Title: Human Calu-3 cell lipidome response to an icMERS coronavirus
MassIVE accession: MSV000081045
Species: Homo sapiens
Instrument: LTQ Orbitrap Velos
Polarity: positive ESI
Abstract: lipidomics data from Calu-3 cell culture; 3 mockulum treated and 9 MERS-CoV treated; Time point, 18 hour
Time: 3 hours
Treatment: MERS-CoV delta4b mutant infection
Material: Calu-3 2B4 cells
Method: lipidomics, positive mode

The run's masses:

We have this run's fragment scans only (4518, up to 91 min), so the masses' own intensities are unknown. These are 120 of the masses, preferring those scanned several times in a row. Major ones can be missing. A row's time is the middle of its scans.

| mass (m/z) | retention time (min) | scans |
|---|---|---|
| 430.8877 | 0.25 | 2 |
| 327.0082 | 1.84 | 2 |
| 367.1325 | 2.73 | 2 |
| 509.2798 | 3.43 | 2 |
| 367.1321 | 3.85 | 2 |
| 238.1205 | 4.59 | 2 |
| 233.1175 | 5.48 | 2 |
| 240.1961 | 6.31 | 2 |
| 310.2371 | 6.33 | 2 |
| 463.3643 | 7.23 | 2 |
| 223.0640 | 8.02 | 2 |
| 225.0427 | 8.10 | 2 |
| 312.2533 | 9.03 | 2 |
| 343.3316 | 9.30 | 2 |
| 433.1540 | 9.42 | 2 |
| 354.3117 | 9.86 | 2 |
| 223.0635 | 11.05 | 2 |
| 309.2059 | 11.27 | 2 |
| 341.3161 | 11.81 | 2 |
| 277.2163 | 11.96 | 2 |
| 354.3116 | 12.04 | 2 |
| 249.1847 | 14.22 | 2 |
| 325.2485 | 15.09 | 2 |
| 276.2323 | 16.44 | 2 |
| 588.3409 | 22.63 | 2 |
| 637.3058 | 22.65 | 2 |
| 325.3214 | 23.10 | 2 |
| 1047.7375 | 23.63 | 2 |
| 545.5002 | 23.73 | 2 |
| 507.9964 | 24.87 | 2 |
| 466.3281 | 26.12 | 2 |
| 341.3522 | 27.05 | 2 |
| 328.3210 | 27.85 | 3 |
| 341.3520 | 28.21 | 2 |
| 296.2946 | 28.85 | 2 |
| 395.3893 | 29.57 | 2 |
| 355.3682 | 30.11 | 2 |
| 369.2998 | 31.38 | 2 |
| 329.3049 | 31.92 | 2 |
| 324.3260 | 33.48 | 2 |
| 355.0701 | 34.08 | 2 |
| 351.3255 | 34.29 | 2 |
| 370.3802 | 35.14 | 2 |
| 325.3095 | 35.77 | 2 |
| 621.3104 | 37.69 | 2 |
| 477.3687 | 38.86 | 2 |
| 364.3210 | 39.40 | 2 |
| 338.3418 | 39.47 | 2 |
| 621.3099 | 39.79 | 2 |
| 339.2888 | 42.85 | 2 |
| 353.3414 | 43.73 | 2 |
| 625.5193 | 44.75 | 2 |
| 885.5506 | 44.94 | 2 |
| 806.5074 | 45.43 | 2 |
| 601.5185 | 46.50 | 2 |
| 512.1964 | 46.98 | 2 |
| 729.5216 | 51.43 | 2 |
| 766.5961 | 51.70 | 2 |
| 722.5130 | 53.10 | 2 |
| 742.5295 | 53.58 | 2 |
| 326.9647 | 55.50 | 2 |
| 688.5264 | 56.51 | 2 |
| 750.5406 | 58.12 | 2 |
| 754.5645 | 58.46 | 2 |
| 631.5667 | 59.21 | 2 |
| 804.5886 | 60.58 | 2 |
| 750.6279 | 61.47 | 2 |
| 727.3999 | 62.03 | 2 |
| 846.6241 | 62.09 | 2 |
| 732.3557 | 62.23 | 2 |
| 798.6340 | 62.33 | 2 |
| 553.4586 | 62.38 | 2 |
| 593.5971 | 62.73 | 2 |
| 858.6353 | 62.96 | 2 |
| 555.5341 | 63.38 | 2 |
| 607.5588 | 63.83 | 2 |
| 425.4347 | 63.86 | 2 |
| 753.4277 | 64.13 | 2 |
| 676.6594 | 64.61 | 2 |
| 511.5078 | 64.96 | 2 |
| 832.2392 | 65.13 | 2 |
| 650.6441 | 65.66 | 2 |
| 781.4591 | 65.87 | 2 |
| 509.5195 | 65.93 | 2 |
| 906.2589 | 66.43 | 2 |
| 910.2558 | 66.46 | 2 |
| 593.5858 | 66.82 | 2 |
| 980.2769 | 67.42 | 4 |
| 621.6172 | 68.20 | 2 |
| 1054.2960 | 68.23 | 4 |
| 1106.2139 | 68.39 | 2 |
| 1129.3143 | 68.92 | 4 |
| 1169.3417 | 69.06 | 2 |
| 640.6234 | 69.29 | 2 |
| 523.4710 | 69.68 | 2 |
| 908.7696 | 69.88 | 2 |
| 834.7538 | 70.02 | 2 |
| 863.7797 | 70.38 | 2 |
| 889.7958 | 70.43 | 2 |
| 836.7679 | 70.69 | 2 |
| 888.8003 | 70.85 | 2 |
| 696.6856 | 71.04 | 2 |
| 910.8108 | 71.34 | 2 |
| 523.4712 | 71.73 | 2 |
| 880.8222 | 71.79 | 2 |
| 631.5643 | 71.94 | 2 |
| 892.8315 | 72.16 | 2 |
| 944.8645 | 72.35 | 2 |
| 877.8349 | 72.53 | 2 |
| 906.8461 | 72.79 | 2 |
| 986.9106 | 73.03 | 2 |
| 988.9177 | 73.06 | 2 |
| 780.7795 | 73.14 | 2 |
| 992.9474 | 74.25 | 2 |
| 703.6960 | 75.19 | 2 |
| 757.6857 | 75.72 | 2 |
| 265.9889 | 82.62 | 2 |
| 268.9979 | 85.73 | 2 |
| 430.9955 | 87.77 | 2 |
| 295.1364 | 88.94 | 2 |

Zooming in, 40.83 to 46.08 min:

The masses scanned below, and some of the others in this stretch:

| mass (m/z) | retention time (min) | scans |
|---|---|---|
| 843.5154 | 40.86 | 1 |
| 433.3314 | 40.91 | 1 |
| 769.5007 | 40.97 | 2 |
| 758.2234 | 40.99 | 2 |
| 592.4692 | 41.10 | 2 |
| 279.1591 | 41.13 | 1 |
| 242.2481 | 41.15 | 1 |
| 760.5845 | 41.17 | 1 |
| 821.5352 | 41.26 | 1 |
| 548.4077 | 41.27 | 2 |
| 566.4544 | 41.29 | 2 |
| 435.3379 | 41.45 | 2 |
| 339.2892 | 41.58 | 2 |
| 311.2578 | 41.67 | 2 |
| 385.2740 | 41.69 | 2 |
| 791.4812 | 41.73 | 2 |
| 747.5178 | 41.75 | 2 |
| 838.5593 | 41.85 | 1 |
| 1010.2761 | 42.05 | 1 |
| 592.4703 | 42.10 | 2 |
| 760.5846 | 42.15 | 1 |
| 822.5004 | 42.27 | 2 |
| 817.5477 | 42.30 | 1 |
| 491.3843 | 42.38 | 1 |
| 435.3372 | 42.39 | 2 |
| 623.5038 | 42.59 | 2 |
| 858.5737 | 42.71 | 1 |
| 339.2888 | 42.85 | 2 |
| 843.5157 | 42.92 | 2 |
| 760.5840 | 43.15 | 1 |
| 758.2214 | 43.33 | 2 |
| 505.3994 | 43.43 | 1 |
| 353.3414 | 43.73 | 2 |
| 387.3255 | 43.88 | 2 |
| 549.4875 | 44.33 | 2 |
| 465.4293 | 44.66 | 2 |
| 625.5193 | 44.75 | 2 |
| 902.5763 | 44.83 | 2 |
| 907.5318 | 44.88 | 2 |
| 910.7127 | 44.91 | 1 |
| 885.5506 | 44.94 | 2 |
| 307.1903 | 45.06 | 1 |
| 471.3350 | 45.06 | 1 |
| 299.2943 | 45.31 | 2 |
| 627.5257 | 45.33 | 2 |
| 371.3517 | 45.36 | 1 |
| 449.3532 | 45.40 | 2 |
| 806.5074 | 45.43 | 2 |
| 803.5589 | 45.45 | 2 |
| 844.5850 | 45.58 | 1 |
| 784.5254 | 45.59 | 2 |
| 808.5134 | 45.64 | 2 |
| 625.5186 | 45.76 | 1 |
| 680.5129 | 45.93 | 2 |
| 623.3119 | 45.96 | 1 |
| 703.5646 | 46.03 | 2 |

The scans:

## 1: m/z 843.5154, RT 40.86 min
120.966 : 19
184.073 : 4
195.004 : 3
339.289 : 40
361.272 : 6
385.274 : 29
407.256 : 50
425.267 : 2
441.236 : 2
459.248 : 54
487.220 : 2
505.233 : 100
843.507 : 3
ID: Ion formula probably C46H77NaO10P+.
Peak formulas, by exact mass:
m/z 339.289 C21H39O3+
m/z 361.272 C21H38NaO3+
m/z 385.274 C25H37O3+
m/z 459.248 C21H41NaO7P+
m/z 505.233 C25H39NaO7P+
m/z 843.507 C46H77NaO10P+ precursor

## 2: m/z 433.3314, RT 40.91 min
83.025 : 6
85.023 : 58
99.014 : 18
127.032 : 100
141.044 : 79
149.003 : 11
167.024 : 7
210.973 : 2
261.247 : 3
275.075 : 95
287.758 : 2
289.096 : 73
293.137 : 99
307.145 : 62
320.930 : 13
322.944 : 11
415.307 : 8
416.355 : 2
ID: Ion formula probably C27H45O4+. This scan alone may not settle the call. Much of the strong signal is not assigned to this ion.

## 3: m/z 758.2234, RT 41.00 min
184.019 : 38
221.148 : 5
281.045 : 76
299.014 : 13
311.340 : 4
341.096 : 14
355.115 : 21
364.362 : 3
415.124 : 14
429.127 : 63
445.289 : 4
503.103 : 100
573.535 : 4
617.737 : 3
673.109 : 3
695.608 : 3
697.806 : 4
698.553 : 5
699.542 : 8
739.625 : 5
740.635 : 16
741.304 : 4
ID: Reads as siloxane background ion. This scan alone may not settle the call.

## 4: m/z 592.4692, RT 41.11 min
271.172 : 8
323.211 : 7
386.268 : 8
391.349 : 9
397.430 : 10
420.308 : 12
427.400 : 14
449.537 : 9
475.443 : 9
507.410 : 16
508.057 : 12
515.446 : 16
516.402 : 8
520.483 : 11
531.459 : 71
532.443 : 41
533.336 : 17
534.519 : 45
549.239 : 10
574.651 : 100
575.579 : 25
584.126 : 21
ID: The ion is C32H67NO6P+. This scan alone may not settle the call.

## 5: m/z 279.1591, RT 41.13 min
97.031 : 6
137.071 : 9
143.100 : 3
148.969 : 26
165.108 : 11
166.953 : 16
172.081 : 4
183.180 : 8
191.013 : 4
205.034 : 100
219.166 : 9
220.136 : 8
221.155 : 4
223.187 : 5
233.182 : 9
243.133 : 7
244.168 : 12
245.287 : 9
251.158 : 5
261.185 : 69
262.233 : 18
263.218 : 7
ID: The ion is C16H23O4+. This scan alone may not settle the call. Much of the strong signal is not assigned to this ion.

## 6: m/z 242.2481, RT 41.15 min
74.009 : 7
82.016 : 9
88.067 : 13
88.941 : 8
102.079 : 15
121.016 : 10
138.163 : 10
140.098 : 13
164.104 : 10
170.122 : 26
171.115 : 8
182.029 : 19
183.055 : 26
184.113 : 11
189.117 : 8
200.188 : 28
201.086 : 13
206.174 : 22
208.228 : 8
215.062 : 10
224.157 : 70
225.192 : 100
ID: Ion formula probably C15H32NO+. This scan alone may not settle the call.

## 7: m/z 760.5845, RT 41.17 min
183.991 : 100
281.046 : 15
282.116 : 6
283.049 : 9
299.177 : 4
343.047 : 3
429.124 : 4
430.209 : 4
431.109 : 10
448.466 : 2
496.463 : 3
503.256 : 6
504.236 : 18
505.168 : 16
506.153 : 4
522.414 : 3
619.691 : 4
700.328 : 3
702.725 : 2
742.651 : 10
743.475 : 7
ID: Ion formula probably C42H83NO8P+. This scan alone may not settle the call.

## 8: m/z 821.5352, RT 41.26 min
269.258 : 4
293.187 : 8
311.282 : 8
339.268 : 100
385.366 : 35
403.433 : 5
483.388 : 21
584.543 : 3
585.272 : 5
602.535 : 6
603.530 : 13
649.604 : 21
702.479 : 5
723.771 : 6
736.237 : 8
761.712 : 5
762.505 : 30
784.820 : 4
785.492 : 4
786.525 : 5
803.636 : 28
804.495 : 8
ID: Ion formula probably C46H78O10P+. This scan alone may not settle the call.

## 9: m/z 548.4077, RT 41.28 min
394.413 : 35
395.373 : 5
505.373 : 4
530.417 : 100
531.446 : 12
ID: Ion formula probably C29H59NO6P+. This scan alone may not settle the call. Much of the strong signal is not assigned to this ion.

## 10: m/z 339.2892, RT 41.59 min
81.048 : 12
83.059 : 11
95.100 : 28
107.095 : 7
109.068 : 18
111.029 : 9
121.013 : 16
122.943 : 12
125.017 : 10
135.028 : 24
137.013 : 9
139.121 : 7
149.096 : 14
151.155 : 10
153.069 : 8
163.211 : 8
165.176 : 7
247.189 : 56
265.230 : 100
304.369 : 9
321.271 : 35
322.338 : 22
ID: The ion is C21H39O3+. This scan alone may not settle the call.

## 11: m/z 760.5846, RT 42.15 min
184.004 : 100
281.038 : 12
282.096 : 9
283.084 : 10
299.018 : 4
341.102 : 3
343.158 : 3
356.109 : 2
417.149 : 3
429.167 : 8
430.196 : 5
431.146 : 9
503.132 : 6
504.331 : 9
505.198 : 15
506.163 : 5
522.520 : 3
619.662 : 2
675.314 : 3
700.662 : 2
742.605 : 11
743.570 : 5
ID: The ion is C42H83NO8P+. This scan alone may not settle the call.

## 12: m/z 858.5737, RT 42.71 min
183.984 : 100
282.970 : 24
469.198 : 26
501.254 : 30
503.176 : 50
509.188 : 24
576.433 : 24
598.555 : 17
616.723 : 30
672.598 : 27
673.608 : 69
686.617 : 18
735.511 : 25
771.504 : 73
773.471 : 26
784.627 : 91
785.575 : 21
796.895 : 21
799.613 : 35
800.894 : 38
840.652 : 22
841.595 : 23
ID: Ion formula probably C48H81N3O8P+. Another ion of the same compound would help confirm this.

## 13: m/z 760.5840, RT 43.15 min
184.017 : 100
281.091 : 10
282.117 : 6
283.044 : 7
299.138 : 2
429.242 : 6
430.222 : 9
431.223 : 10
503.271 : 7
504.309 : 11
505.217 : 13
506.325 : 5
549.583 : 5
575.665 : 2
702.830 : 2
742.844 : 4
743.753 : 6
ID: A weak lead: PC 34:1, C42H82NO8P, [M+H]+. This scan alone may not settle the call.
Peak formulas, by exact mass:
m/z 184.017 C7H7NO3P+
m/z 504.309 C25H47NO7P+
m/z 506.325 C25H49NO7P+

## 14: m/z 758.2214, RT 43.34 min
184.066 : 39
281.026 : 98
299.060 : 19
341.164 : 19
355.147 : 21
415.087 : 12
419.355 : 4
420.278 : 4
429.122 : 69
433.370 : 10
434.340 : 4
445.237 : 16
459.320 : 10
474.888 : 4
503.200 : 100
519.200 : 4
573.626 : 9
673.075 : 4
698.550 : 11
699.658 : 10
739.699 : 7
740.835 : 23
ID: Reads as siloxane background ion. This scan alone may not settle the call.

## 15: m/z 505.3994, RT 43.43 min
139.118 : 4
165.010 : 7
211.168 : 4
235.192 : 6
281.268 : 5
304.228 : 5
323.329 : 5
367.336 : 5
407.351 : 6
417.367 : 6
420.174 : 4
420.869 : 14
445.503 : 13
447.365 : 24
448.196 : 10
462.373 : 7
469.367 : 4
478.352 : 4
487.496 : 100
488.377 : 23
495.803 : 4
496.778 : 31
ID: Ion formula probably C30H53N2O4+. This scan alone may not settle the call.

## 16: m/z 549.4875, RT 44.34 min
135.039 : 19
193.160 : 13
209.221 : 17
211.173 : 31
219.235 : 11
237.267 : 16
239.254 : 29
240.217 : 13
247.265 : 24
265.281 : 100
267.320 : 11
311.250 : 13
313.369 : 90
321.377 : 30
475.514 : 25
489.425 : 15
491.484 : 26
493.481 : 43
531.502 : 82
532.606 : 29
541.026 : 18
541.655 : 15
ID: The ion is C35H65O4+. This scan alone may not settle the call.

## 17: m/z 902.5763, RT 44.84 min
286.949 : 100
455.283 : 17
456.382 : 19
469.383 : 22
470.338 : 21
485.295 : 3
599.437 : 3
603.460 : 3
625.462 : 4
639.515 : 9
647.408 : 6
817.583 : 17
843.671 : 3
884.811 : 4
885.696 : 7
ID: The ion is C47H85NO13P+. Another ion of the same compound would help confirm this.

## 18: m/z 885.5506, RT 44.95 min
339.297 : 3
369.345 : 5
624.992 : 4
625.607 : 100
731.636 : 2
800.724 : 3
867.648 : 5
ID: Ion formula probably C47H82O13P+. This scan alone may not settle the call. Much of the strong signal is not assigned to this ion.

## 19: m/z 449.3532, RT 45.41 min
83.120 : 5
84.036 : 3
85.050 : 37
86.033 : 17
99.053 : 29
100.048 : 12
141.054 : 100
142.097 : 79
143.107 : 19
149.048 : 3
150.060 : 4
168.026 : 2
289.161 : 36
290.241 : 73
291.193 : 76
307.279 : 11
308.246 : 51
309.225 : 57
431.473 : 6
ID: Fragments with one fitting formula: 143.107 C8H15O2+, 142.097 C6H12N3O+, 141.054 C7H9O3+.

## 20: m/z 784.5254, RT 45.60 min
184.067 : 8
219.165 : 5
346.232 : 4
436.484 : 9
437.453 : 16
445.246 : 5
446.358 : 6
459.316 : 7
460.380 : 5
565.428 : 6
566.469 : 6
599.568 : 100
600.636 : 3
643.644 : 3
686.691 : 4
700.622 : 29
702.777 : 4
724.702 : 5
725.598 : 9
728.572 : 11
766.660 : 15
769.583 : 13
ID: Ion formula probably C48H70N3O6+. Another ion of the same compound would help confirm this. Much of the strong signal is not assigned to this ion.

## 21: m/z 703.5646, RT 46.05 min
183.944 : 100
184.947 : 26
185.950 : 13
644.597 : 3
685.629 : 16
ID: Ion formula probably C39H78N2O6P+. The selected precursor is its M+2 isotope peak.

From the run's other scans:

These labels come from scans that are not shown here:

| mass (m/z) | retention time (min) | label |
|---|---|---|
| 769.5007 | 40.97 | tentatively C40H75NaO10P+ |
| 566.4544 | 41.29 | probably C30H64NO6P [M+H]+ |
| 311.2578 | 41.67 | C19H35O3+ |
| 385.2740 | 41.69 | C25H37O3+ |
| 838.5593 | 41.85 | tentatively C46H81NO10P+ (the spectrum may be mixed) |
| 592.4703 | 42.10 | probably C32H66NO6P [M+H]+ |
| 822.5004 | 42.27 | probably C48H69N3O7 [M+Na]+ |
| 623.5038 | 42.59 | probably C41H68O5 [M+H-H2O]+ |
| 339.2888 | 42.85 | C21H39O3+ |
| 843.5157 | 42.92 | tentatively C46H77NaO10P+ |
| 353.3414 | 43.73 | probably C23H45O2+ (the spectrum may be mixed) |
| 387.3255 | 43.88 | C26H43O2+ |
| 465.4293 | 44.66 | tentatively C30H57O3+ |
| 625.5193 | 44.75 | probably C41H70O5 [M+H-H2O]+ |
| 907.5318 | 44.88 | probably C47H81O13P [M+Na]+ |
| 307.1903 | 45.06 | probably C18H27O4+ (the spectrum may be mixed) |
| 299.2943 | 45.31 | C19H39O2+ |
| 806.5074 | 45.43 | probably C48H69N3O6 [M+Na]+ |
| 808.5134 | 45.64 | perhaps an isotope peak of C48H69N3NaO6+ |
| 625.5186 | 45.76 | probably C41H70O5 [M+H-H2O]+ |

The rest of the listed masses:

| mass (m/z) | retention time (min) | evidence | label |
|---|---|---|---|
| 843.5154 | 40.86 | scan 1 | tentatively C46H77NaO10P+ |
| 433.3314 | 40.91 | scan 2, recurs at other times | tentatively C27H45O4+ (the spectrum may be mixed) (perhaps background, or a peak's tail) |
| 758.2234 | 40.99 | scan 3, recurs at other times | probably a siloxane background ion (perhaps background, or a peak's tail) |
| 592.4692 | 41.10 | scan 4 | probably C32H67NO6P+ |
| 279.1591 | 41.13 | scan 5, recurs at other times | probably C16H23O4+ (the spectrum may be mixed) (perhaps background, or a peak's tail) |
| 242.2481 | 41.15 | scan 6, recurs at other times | tentatively C15H32NO+ (perhaps background, or a peak's tail) |
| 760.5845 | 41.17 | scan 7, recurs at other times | tentatively C42H83NO8P+ (perhaps background, or a peak's tail) |
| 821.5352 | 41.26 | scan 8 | tentatively C46H78O10P+ |
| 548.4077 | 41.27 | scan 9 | tentatively C29H59NO6P+ (the spectrum may be mixed) |
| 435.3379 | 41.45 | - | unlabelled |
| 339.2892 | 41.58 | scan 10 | probably C21H39O3+ |
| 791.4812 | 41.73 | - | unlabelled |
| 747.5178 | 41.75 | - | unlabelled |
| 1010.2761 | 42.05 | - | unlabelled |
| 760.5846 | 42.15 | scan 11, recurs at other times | probably C42H83NO8P+ (perhaps background, or a peak's tail) |
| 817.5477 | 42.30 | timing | probably [M+NH4]+ of the molecule that gives 822.5004 (C48H69N3O7) |
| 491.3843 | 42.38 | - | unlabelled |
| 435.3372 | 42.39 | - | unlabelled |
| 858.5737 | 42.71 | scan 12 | tentatively C48H81N3O8P+ |
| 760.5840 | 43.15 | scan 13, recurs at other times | tentatively PC 34:1, C42H82NO8P [M+H]+ (perhaps background, or a peak's tail) |
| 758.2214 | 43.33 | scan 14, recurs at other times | probably a siloxane background ion (perhaps background, or a peak's tail) |
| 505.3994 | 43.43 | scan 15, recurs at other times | tentatively C30H53N2O4+ (perhaps background, or a peak's tail) |
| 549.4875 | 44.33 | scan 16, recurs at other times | probably C35H65O4+ (perhaps background, or a peak's tail) |
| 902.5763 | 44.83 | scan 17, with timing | probably [M+NH4]+ of the molecule that gives 907.5318 (C47H81O13P) |
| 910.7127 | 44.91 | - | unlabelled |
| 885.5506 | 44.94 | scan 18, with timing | probably [M+H]+ of the molecule that gives 907.5318 (C47H81O13P) |
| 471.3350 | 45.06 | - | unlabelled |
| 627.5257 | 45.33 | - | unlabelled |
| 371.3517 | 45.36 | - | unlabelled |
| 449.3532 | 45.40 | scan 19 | unlabelled |
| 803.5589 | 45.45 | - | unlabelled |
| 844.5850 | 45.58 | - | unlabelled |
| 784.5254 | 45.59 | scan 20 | tentatively C48H70N3O6+ (the spectrum may be mixed) |
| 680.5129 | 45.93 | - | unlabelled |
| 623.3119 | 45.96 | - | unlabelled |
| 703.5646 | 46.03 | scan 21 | perhaps an isotope peak of C39H78N2O6P+ |

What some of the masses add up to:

- At 42.27 min, 2 masses probably come from one molecule, C48H69N3O7: 822.5004 [M+Na]+ and 817.5477 [M+NH4]+.
- At 44.88 min, 3 masses probably come from one molecule, C47H81O13P: 907.5318 [M+Na]+, 885.5506 [M+H]+ and 902.5763 [M+NH4]+.